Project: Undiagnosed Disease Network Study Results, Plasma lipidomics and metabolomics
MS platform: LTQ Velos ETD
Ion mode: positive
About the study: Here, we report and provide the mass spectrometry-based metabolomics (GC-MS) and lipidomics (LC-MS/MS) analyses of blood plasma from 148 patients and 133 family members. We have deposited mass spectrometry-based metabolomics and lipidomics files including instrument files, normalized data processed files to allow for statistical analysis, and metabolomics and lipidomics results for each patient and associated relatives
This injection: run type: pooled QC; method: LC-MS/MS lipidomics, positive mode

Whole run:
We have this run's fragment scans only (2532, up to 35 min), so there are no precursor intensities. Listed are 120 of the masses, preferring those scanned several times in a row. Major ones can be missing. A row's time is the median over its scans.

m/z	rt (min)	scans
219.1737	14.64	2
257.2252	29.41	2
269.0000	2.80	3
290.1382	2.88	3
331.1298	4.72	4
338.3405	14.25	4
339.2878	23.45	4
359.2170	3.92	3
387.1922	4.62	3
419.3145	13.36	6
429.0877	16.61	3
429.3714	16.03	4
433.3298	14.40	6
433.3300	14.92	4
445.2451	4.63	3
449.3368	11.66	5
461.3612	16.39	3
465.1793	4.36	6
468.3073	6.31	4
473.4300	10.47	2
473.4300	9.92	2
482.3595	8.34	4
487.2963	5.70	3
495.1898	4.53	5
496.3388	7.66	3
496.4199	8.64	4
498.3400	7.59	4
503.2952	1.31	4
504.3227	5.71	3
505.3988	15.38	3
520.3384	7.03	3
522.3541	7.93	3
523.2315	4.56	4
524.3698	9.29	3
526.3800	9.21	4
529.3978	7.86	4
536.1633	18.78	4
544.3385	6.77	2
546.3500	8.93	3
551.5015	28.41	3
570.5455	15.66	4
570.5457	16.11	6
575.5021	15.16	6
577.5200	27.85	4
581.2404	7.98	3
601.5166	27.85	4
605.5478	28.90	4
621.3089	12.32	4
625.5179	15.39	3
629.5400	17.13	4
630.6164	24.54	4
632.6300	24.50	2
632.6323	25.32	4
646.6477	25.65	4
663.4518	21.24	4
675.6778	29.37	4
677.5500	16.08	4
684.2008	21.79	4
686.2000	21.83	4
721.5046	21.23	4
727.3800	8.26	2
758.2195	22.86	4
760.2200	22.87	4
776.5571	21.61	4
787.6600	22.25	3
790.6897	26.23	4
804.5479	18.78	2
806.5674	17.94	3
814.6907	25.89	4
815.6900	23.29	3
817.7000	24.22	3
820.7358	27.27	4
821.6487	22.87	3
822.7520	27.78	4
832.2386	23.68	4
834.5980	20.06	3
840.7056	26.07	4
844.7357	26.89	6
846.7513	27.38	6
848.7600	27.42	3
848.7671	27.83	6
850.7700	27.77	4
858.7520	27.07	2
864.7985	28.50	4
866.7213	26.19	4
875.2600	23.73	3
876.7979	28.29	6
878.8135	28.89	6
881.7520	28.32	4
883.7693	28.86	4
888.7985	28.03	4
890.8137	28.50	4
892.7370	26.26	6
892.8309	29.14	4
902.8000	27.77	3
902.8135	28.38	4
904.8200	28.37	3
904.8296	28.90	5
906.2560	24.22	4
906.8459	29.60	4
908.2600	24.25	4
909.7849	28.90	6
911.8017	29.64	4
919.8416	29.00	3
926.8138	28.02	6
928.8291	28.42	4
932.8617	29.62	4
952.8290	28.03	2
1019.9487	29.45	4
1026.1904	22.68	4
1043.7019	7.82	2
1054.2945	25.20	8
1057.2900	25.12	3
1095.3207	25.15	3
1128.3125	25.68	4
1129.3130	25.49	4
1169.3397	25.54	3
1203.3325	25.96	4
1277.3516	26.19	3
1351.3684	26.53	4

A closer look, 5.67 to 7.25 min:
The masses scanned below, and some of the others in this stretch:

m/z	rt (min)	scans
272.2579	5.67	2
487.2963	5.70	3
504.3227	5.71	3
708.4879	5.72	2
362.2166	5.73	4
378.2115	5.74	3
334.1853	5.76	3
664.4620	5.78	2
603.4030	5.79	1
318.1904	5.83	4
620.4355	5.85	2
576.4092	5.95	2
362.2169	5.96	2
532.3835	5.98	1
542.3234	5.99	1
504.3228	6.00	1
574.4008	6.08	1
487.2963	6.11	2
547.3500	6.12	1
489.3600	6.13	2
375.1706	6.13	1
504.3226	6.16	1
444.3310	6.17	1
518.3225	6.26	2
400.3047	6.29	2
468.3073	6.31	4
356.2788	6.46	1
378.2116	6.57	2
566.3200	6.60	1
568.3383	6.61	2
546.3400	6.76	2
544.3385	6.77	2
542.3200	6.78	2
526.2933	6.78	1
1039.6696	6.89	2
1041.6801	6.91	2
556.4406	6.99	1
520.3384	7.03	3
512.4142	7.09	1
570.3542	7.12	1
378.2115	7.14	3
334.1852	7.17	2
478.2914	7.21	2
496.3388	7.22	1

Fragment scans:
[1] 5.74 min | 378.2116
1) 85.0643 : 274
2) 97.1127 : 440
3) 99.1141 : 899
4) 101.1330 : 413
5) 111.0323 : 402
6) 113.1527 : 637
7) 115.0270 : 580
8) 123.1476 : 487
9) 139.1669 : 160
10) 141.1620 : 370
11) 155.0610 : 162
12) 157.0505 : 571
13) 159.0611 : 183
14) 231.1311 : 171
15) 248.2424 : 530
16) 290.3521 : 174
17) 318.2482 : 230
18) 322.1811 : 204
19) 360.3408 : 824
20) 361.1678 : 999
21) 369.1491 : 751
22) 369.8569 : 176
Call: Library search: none. Formula: undetermined. Small ions: 157.0505 C8H5N4+, 101.1330 C7H17+.

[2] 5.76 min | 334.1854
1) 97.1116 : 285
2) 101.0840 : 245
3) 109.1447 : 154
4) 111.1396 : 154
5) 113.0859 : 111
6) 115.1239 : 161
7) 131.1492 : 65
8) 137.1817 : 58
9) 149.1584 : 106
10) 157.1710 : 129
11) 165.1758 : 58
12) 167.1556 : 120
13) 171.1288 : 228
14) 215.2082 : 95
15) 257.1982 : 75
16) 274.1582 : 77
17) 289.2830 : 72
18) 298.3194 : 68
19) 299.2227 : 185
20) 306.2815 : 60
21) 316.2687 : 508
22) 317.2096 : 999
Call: Tentative composition C15H28NO7+. This scan alone may not settle the call. Some main peaks are unassigned, so the spectrum may be mixed.

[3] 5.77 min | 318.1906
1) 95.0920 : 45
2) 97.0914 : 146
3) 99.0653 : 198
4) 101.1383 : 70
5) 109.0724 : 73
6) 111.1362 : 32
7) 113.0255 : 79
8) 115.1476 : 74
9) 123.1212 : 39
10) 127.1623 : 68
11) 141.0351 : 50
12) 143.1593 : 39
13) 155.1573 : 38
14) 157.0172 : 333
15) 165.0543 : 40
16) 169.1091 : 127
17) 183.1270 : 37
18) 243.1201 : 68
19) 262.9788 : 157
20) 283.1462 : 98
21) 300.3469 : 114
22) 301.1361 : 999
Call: Ion formula C15H28NO6+; adduct and structure open. This scan alone may not settle the call. Some main peaks are unassigned, so the spectrum may be mixed.

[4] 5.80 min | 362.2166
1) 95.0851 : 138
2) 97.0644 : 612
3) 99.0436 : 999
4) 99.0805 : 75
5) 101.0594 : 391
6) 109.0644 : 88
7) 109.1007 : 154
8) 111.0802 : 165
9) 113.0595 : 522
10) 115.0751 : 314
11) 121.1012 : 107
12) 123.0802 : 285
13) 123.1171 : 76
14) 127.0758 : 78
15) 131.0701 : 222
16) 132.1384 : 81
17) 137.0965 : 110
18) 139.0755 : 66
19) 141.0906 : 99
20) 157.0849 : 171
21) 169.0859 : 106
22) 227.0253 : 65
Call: Ion C17H32NO7+, likely [M+NH4]+ of C17H28O7; structure open. Estimated probability 0.79.
Peak assignments: 95.0851 C7H11+; 97.0644 C6H9O+; 99.0436 C5H7O2+; 99.0805 C6H11O+; 101.0594 C5H9O2+; 109.0644 C7H9O+; 109.1007 C8H13+; 111.0802 C7H11O+; 113.0595 C6H9O2+; 115.0751 C6H11O2+; 121.1012 C9H13+; 123.0802 C8H11O+; 123.1171 C9H15+; 127.0758 C7H11O2+; 131.0701 C6H11O3+; 137.0965 C9H13O+; 139.0755 C8H11O2+; 141.0906 C8H13O2+; 157.0849 C8H13O3+; 169.0859 C9H13O3+

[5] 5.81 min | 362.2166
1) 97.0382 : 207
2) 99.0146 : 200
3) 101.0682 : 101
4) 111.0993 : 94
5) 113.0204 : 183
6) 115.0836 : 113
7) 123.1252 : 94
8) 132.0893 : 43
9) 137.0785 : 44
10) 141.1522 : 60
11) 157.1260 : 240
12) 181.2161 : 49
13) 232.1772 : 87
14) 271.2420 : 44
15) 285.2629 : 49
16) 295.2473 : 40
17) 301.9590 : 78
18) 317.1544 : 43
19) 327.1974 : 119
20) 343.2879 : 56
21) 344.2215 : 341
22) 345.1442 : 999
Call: Ion formula C17H32NO7+; adduct and structure open. This scan alone may not settle the call. Some main peaks are unassigned, so the spectrum may be mixed.

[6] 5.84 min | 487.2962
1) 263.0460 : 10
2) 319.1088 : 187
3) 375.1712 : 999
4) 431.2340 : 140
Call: [M+H]+ of C29H43O4P; best candidate, uncertain: CC(C)(C)c1cc2c(c(C(C)(C)C)c1)OP(=O)(O)Oc1c(cc(C(C)(C)C)cc1C(C)(C)C)C2. Estimated probability 0.54. Class: Organic phosphoric acids and derivatives.
Ranked candidates for C29H43O4P [M+H]+: CC(C)(C)c1cc2c(c(C(C)(C)C)c1)OP(=O)(O)Oc1c(cc(C(C)(C)C)cc1C(C)(C)C)C2 (54%); CC(C)(C)c1ccc2c(C(C)(C)C)c1Cc1c(C(C)(C)C)ccc(c1C(C)(C)C)OP(=O)(O)O2 (4%); COP1(=O)Oc2c(cc(C(C)(C)C)cc2C(C)(C)C)-c2cc(C(C)(C)C)cc(C(C)(C)C)c2O1 (4%); CC(C)(C)c1cc2c(c(C(C)(C)C)c1)Cc1c(cc(C(C)(C)C)cc1C(C)(C)C)OP(=O)(O)O2 (4%); none of these (34%)
Peak assignments: 319.1088 C17H20O4P+; 375.1712 C21H28O4P+; 431.2340 C25H36O4P+

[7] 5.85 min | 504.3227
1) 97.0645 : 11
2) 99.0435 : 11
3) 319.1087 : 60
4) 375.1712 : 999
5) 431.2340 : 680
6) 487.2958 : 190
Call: Elutes with scan 6, and the two masses fit one molecule, C29H43O4P, as [M+H]+ there and [M+NH4]+ here. The ion is then C29H47NO4P+.
Ranked candidates for C29H43O4P [M+NH4]+: CC(C)(C)c1cc2c(c(C(C)(C)C)c1)OP(=O)(O)Oc1c(cc(C(C)(C)C)cc1C(C)(C)C)C2 (47%); none of these (53%)
Peak assignments: 319.1087 C17H20O4P+; 375.1712 C21H28O4P+; 431.2340 C25H36O4P+; 487.2958 C29H44O4P+

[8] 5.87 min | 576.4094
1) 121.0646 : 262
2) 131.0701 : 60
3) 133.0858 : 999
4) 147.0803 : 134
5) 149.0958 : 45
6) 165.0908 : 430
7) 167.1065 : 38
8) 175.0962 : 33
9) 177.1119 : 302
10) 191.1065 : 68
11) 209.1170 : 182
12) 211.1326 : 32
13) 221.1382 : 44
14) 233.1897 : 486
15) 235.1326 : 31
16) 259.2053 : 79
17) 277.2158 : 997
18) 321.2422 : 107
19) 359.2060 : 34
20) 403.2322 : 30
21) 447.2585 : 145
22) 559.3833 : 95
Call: [M+NH4]+ of C30H54O9; best candidate, uncertain: Anapoe-X-114, CC(C)(C)CC(C)(C)c1ccc(OCCOCCOCCOCCOCCOCCOCCOCCO)cc1. Estimated probability 0.61. Class: Benzene and substituted derivatives.
Ranked candidates for C30H54O9 [M+NH4]+: Anapoe-X-114, CC(C)(C)CC(C)(C)c1ccc(OCCOCCOCCOCCOCCOCCOCCOCCO)cc1 (61%); none of these (39%)
Peak assignments: 121.0646 C8H9O+; 131.0701 C6H11O3+; 133.0858 C6H13O3+; 147.0803 C10H11O+; 149.0958 C10H13O+; 165.0908 C10H13O2+; 177.1119 C8H17O4+; 191.1065 C12H15O2+; 209.1170 C12H17O3+; 221.1382 C10H21O5+; 233.1897 C16H25O+; 259.2053 C18H27O+; 277.2158 C18H29O2+; 447.2585 C22H39O9+; 559.3833 C30H55O9+

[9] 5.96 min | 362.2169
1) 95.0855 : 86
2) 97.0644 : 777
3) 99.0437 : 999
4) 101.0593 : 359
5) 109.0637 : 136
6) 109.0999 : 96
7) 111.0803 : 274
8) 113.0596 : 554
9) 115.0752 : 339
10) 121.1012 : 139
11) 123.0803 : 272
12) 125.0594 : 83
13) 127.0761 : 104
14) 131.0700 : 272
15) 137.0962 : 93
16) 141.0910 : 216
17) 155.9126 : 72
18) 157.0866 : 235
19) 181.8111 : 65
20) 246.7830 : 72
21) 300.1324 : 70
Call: Ion C17H32NO7+, likely [M+NH4]+ of C17H28O7; structure open. Estimated probability 0.79.
Peak assignments: 95.0855 C7H11+; 97.0644 C6H9O+; 99.0437 C5H7O2+; 101.0593 C5H9O2+; 109.0637 C7H9O+; 111.0803 C7H11O+; 113.0596 C6H9O2+; 115.0752 C6H11O2+; 121.1012 C9H13+; 123.0803 C8H11O+; 125.0594 C7H9O2+; 127.0761 C7H11O2+; 131.0700 C6H11O3+; 137.0962 C9H13O+; 141.0910 C8H13O2+; 157.0866 C8H13O3+

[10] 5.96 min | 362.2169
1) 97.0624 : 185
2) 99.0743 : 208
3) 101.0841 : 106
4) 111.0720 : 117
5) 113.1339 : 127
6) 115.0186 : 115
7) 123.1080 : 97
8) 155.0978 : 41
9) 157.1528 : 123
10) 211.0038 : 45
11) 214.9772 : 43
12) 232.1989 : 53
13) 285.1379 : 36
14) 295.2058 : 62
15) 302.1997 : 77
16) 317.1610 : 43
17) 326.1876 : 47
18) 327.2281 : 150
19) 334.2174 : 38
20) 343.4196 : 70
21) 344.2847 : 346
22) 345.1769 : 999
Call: Ion formula C17H32NO7+; adduct and structure open. This scan alone may not settle the call.

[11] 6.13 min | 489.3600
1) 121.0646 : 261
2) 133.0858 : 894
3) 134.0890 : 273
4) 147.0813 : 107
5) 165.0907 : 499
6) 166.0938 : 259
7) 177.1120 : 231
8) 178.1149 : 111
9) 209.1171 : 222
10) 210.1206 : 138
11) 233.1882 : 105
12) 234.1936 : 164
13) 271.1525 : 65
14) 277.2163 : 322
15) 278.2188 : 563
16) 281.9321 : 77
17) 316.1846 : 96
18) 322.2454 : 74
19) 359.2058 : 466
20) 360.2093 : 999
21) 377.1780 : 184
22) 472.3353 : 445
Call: Ion formula C26H50NO7+; adduct and structure open. What was isolated is the M+1 isotope of that ion.

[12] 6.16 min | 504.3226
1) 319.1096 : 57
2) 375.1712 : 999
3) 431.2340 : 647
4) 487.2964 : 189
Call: Tentative composition C29H47NO4P+. Estimated probability 0.59.
Ranked candidates for C29H43O4P [M+NH4]+: CC(C)(C)c1cc2c(c(C(C)(C)C)c1)OP(=O)(O)Oc1c(cc(C(C)(C)C)cc1C(C)(C)C)C2 (47%); none of these (53%)
Peak assignments: 319.1096 C17H20O4P+; 375.1712 C21H28O4P+; 431.2340 C25H36O4P+; 487.2964 C29H44O4P+

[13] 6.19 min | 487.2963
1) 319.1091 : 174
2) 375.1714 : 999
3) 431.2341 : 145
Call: [M+H]+ of C29H43O4P; best candidate, uncertain: CC(C)(C)c1cc2c(c(C(C)(C)C)c1)OP(=O)(O)Oc1c(cc(C(C)(C)C)cc1C(C)(C)C)C2. Estimated probability 0.53. Class: Organic phosphoric acids and derivatives.
Ranked candidates for C29H43O4P [M+H]+: CC(C)(C)c1cc2c(c(C(C)(C)C)c1)OP(=O)(O)Oc1c(cc(C(C)(C)C)cc1C(C)(C)C)C2 (53%); CC(C)(C)c1ccc2c(C(C)(C)C)c1Cc1c(C(C)(C)C)ccc(c1C(C)(C)C)OP(=O)(O)O2 (4%); COP1(=O)Oc2c(cc(C(C)(C)C)cc2C(C)(C)C)-c2cc(C(C)(C)C)cc(C(C)(C)C)c2O1 (4%); CC(C)(C)c1cc2c(c(C(C)(C)C)c1)Cc1c(cc(C(C)(C)C)cc1C(C)(C)C)OP(=O)(O)O2 (4%); none of these (35%)
Peak assignments: 319.1091 C17H20O4P+; 375.1714 C21H28O4P+; 431.2341 C25H36O4P+

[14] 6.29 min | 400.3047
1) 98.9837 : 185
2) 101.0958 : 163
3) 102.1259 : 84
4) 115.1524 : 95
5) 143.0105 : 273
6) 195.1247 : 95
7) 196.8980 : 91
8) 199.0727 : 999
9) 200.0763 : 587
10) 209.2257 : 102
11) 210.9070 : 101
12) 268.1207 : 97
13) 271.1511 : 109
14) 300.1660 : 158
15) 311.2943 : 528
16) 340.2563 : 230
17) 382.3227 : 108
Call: Tentative composition C22H42NO5+. This scan alone may not settle the call.

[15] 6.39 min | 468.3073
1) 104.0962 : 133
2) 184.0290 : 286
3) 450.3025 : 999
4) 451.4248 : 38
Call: Tentative composition C22H47NO7P+. This scan alone may not settle the call.

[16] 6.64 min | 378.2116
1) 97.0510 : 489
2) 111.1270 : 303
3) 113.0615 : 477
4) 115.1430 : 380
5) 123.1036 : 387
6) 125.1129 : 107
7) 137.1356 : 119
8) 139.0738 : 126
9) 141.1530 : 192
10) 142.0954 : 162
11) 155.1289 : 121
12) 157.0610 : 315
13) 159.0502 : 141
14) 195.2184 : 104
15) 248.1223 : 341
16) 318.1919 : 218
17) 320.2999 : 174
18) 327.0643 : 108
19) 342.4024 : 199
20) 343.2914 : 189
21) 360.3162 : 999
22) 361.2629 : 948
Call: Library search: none. Formula: undetermined. Neutral losses: C2H4O2 to 318.1919. Small ions: 155.1289 C7H15N4+.

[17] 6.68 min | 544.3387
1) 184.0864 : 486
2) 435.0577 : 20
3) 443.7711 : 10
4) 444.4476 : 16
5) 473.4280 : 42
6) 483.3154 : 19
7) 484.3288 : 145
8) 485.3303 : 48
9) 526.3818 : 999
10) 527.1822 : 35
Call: Ion formula C28H51NO7P+; adduct and structure open. This scan alone may not settle the call. Some main peaks are unassigned, so the spectrum may be mixed.

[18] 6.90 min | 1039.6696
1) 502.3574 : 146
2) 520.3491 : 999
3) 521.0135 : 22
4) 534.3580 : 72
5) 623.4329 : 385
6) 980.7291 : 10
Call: Tentative composition C52H101N2O14P2+. This scan alone may not settle the call. Some main peaks are unassigned, so the spectrum may be mixed.

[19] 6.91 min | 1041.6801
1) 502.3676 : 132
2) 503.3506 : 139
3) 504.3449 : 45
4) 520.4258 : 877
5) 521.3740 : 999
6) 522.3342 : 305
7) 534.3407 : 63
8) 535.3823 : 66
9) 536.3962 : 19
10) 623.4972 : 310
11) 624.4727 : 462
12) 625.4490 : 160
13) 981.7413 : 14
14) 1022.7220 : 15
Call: Tentative composition C52H101N2O14P2+. What was isolated is the M+2 isotope of that ion.

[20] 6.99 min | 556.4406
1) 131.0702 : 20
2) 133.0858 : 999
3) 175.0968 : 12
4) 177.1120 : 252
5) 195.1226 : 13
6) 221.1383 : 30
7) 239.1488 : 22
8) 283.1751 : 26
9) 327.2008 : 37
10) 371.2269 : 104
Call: [M+NH4]+ of C28H58O9; a weak lead is Octaethylene glycol monododecyl ether, CCCCCCCCCCCCOCCOCCOCCOCCOCCOCCOCCOCCO or something close to it. Estimated probability 0.68. Class: Organooxygen compounds.
Peak assignments: 133.0858 C6H13O3+; 177.1120 C8H17O4+; 371.2269 C16H35O9+

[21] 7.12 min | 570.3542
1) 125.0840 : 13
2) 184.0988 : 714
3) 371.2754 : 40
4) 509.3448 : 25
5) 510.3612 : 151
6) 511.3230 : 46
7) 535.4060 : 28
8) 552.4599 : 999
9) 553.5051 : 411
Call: Ion formula C30H53NO7P+; adduct and structure open. This scan alone may not settle the call. Some main peaks are unassigned, so the spectrum may be mixed.

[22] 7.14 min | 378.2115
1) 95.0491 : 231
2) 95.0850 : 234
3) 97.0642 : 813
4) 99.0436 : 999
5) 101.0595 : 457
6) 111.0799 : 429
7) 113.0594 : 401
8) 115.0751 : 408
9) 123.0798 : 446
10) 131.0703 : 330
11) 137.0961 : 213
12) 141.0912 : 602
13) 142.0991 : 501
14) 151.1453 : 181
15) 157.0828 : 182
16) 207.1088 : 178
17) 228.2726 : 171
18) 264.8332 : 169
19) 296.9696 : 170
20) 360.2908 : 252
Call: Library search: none. Formula candidates: C17H32NO8+ 0.65. Top candidate: [M+NH4]+ of C17H28O8. Under C17H32NO8+: peaks explained: 141.0912 C8H13O2+, 137.0961 C9H13O+, 131.0703 C6H11O3+, 123.0798 C8H11O+, 115.0751 C6H11O2+, 113.0594 C6H9O2+, 111.0799 C7H11O+, 101.0595 C5H9O2+, 99.0436 C5H7O2+, 97.0642 C6H9O+, 95.0850 C7H11+, 95.0491 C6H7O+.

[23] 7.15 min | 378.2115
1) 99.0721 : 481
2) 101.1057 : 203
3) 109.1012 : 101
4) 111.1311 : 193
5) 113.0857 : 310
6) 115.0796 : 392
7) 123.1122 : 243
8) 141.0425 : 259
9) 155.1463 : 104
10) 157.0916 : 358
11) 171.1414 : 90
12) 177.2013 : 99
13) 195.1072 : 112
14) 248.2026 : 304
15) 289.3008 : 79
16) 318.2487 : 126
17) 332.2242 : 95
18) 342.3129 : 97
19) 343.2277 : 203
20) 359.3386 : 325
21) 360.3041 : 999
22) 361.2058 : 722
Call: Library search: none. Formula: undetermined. Small ions: 109.1012 C8H13+.

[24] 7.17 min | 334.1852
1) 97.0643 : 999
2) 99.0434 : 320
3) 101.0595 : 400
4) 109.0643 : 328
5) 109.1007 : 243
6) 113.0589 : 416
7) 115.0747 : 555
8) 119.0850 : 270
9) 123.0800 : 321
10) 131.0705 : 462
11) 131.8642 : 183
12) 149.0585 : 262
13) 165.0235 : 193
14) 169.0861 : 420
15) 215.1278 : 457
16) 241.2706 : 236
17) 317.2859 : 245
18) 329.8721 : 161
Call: Ion C15H28NO7+, likely [M+NH4]+ of C15H24O7; structure open. This scan alone may not settle the call. Estimated probability 0.74.
Peak assignments: 97.0643 C6H9O+; 99.0434 C5H7O2+; 101.0595 C5H9O2+; 109.0643 C7H9O+; 109.1007 C8H13+; 113.0589 C6H9O2+; 115.0747 C6H11O2+; 119.0850 C9H11+; 123.0800 C8H11O+; 131.0705 C6H11O3+; 149.0585 C9H9O2+; 169.0861 C9H13O3+; 215.1278 C11H19O4+

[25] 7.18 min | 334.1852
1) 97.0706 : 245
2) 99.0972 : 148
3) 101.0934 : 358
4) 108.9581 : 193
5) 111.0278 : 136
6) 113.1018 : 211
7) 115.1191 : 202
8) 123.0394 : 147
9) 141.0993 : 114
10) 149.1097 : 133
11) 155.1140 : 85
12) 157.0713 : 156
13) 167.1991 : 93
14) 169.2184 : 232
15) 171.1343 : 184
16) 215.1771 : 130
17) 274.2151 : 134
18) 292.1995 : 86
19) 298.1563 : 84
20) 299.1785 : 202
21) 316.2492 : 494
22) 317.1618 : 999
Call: Tentative composition C15H28NO7+. This scan alone may not settle the call.

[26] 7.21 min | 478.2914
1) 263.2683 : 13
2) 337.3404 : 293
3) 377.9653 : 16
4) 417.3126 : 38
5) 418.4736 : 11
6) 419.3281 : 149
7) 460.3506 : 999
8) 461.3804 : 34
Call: Ion formula C23H45NO7P+; adduct and structure open. This scan alone may not settle the call. Some main peaks are unassigned, so the spectrum may be mixed.

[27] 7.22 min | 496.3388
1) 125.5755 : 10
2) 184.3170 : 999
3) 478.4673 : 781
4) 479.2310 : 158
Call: Tentative composition C24H51NO7P+. This scan alone may not settle the call. Some main peaks are unassigned, so the spectrum may be mixed.

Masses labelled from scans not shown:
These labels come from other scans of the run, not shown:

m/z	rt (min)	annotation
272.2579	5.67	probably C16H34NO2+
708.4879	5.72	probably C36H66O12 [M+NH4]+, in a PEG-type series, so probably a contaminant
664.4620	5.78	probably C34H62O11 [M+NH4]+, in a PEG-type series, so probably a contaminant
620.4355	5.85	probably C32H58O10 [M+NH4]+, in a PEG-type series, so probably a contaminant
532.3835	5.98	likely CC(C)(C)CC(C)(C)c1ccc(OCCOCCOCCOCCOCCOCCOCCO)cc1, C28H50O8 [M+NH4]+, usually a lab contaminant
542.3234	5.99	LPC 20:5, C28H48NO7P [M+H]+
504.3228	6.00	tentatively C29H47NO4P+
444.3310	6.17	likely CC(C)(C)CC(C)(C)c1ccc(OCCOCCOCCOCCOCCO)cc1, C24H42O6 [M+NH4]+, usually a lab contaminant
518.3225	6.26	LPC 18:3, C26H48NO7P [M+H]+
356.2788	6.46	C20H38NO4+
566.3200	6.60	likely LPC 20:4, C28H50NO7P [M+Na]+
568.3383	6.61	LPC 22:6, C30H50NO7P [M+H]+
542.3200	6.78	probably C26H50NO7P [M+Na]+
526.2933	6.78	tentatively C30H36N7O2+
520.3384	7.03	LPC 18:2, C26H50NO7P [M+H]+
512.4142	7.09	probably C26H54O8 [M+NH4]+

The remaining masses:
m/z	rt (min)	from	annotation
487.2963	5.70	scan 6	tentatively CC(C)(C)c1cc2c(c(C(C)(C)C)c1)OP(=O)(O)Oc1c(cc(C(C)(C)C)cc1C(C)(C)C)C2, C29H43O4P [M+H]+, usually a lab contaminant
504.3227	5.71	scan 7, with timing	probably [M+NH4]+ of the molecule that gives 487.2963 (C29H43O4P), usually a lab contaminant
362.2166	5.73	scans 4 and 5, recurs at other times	probably C17H28O7 [M+NH4]+ (perhaps background, or a peak's tail)
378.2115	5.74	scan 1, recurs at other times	no label (perhaps background, or a peak's tail)
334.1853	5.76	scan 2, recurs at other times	tentatively C15H28NO7+ (the spectrum may be mixed) (perhaps background, or a peak's tail)
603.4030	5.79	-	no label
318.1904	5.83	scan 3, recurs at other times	probably C15H28NO6+ (the spectrum may be mixed) (perhaps background, or a peak's tail)
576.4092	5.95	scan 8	tentatively Anapoe-X-114, C30H54O9 [M+NH4]+, usually a lab contaminant
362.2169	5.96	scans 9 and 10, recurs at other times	probably C17H28O7 [M+NH4]+ (perhaps background, or a peak's tail)
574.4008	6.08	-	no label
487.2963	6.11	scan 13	tentatively CC(C)(C)c1cc2c(c(C(C)(C)C)c1)OP(=O)(O)Oc1c(cc(C(C)(C)C)cc1C(C)(C)C)C2, C29H43O4P [M+H]+, usually a lab contaminant
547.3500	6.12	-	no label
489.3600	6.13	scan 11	perhaps an isotope peak of C26H50NO7+
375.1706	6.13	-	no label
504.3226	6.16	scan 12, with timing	probably [M+NH4]+ of the molecule that gives 487.2963 (C29H43O4P), usually a lab contaminant
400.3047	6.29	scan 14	tentatively C22H42NO5+
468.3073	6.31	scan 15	tentatively C22H47NO7P+
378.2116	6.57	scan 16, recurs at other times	no label (perhaps background, or a peak's tail)
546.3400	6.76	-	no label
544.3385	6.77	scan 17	probably C28H51NO7P+ (the spectrum may be mixed)
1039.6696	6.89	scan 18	tentatively C52H101N2O14P2+ (the spectrum may be mixed)
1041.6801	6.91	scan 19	perhaps an isotope peak of C52H101N2O14P2+
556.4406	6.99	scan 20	tentatively Octaethylene glycol monododecyl ether or an isomer, C28H58O9 [M+NH4]+, usually a lab contaminant
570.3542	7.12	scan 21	probably C30H53NO7P+ (the spectrum may be mixed)
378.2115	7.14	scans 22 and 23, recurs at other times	no label (perhaps background, or a peak's tail)
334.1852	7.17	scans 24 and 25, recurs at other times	probably C15H24O7 [M+NH4]+ (perhaps background, or a peak's tail)
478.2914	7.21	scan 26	probably C23H45NO7P+ (the spectrum may be mixed)
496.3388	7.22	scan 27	tentatively C24H51NO7P+ (the spectrum may be mixed)

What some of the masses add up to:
- At 5.70 min, 2 masses probably come from one molecule, tentatively CC(C)(C)c1cc2c(c(C(C)(C)C)c1)OP(=O)(O)Oc1c(cc(C(C)(C)C)cc1C(C)(C)C)C2 (C29H43O4P), usually a lab contaminant: 487.2963 [M+H]+ and 504.3227 [M+NH4]+.
- At 6.11 min, 2 masses probably come from one molecule, tentatively CC(C)(C)c1cc2c(c(C(C)(C)C)c1)OP(=O)(O)Oc1c(cc(C(C)(C)C)cc1C(C)(C)C)C2 (C29H43O4P), usually a lab contaminant: 487.2963 [M+H]+ and 504.3226 [M+NH4]+.